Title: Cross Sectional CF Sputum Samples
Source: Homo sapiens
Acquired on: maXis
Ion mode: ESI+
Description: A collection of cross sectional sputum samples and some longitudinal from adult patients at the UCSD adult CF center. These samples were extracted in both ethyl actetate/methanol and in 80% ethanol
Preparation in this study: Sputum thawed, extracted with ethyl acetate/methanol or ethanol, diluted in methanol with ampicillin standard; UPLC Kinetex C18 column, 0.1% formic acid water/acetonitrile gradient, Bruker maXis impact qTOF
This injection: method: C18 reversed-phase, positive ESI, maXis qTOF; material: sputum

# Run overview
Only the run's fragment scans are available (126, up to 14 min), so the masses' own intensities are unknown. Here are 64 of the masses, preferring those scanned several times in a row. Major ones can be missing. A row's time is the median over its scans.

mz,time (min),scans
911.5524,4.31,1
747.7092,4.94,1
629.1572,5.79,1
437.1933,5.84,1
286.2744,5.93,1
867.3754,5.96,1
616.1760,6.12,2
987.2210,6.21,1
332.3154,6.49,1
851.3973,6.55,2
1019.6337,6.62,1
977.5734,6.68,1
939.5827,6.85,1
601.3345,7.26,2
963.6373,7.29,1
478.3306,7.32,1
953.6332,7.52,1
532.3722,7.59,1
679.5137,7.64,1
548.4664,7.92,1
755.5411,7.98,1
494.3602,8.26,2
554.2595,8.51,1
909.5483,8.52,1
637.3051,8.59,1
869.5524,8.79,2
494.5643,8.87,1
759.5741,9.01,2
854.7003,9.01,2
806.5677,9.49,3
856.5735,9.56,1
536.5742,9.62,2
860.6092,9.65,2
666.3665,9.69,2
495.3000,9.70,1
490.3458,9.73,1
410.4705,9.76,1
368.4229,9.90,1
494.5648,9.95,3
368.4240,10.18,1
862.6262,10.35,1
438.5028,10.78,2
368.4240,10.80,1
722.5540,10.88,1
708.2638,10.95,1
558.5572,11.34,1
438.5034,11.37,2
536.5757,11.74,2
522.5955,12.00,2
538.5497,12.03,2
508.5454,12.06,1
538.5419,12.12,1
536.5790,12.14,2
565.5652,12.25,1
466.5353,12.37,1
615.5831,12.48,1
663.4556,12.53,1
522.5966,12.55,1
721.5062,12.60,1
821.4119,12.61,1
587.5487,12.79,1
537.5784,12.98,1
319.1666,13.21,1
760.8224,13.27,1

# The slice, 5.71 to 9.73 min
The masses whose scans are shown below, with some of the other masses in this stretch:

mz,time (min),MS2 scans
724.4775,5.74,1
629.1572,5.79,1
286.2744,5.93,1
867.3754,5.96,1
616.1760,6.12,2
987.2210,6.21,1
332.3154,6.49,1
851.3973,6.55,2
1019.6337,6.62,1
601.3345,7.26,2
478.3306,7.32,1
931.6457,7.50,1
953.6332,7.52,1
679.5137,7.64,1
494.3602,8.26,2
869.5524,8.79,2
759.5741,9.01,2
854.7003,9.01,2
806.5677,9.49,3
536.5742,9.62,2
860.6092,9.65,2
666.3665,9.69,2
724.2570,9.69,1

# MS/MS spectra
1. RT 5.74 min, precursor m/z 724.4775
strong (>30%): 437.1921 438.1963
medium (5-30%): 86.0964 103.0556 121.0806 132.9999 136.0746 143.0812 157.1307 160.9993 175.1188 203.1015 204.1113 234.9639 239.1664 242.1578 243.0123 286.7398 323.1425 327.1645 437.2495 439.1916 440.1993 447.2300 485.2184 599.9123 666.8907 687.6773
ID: Small ions: 143.0812 C6H11N2O2+, 86.0964 C5H12N+.

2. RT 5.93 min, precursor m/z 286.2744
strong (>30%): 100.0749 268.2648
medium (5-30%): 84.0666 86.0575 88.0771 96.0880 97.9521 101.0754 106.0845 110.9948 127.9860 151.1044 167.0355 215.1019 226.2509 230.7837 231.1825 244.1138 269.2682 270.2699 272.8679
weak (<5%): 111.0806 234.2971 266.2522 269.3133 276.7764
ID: Composition C17H36NO2+; not identified further. A better scan would help confirm this. Estimated probability 0.96.
Annotated peaks: 100.0749 C5H10NO+; 111.0806 C7H11O+; 268.2648 C17H34NO+ loss of H2O

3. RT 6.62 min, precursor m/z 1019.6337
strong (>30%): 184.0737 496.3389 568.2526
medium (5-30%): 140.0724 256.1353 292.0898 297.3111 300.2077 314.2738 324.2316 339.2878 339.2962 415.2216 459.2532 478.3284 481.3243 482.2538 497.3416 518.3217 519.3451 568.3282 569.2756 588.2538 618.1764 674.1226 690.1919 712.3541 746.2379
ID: Not annotated.

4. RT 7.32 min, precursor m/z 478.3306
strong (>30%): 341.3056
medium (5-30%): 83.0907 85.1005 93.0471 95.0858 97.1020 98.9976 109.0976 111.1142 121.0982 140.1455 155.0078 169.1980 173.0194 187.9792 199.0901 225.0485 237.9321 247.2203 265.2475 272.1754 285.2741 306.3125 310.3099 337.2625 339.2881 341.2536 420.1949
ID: Small ions: 97.1020 C7H13+, 95.0858 C7H11+, 85.1005 C6H13+.

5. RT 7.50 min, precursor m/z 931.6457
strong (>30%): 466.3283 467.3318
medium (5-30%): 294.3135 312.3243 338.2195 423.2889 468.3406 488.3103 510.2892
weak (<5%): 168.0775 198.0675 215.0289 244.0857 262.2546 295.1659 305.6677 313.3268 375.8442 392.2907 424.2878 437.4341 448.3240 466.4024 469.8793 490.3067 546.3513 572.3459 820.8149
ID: Best ion formula, uncertain: C46H97N2O12P2+. A better scan would help confirm this. Estimated probability 0.78.
Annotated peaks: 244.0857 C7H20NO4P2+; 294.3135 C20H40N+; 312.3243 C20H42NO+; 437.4341 C29H57O2+

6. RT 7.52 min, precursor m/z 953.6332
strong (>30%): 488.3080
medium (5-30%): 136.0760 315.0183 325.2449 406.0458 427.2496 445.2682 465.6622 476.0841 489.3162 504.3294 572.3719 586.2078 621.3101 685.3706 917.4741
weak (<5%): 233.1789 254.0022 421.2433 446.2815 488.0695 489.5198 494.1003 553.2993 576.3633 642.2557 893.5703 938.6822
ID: A weak lead: LPE O-18:1, C23H48NO6P, [2M+Na]+. This ion alone may not settle the call. Estimated probability 0.64.
Annotated peaks: 136.0760 C8H10NO+; 325.2449 C16H34N2NaO3+

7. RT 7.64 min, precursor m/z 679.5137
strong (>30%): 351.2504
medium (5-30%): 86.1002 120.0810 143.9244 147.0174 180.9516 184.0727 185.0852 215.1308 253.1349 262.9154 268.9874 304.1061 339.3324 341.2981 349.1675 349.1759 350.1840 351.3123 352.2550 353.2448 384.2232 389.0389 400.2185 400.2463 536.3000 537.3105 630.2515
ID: Best ion formula, uncertain: C37H73N2NaO5P+. This ion alone may not settle the call.

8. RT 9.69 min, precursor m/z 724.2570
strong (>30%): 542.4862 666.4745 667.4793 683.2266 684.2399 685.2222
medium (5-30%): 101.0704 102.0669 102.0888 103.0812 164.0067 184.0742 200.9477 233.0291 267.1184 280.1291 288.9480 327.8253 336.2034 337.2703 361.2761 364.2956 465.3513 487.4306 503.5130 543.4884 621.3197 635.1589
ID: Small ions: 101.0704 C4H9N2O+.

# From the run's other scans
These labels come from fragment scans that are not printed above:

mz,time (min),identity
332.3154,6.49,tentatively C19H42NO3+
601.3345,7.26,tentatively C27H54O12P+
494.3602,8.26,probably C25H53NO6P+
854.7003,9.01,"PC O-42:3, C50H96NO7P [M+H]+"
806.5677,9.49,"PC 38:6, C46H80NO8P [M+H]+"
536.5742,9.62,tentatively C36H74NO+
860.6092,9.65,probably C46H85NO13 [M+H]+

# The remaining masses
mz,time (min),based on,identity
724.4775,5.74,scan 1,unknown
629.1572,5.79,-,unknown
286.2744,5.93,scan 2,probably C17H36NO2+
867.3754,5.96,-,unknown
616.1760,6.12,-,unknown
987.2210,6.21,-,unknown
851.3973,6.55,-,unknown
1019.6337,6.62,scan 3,unknown
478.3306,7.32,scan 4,unknown
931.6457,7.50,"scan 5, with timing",probably [2M+H]+ of the molecule that gives 953.6332 (tentatively LPE O-18:1)
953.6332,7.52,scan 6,"tentatively LPE O-18:1, C23H48NO6P [2M+Na]+"
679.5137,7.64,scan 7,tentatively C37H73N2NaO5P+
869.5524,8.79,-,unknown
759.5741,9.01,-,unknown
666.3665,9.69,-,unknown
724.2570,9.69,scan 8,unknown

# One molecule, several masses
- At 7.52 min, 2 masses probably come from one molecule, tentatively LPE O-18:1 (C23H48NO6P): 953.6332 [2M+Na]+ and 931.6457 [2M+H]+.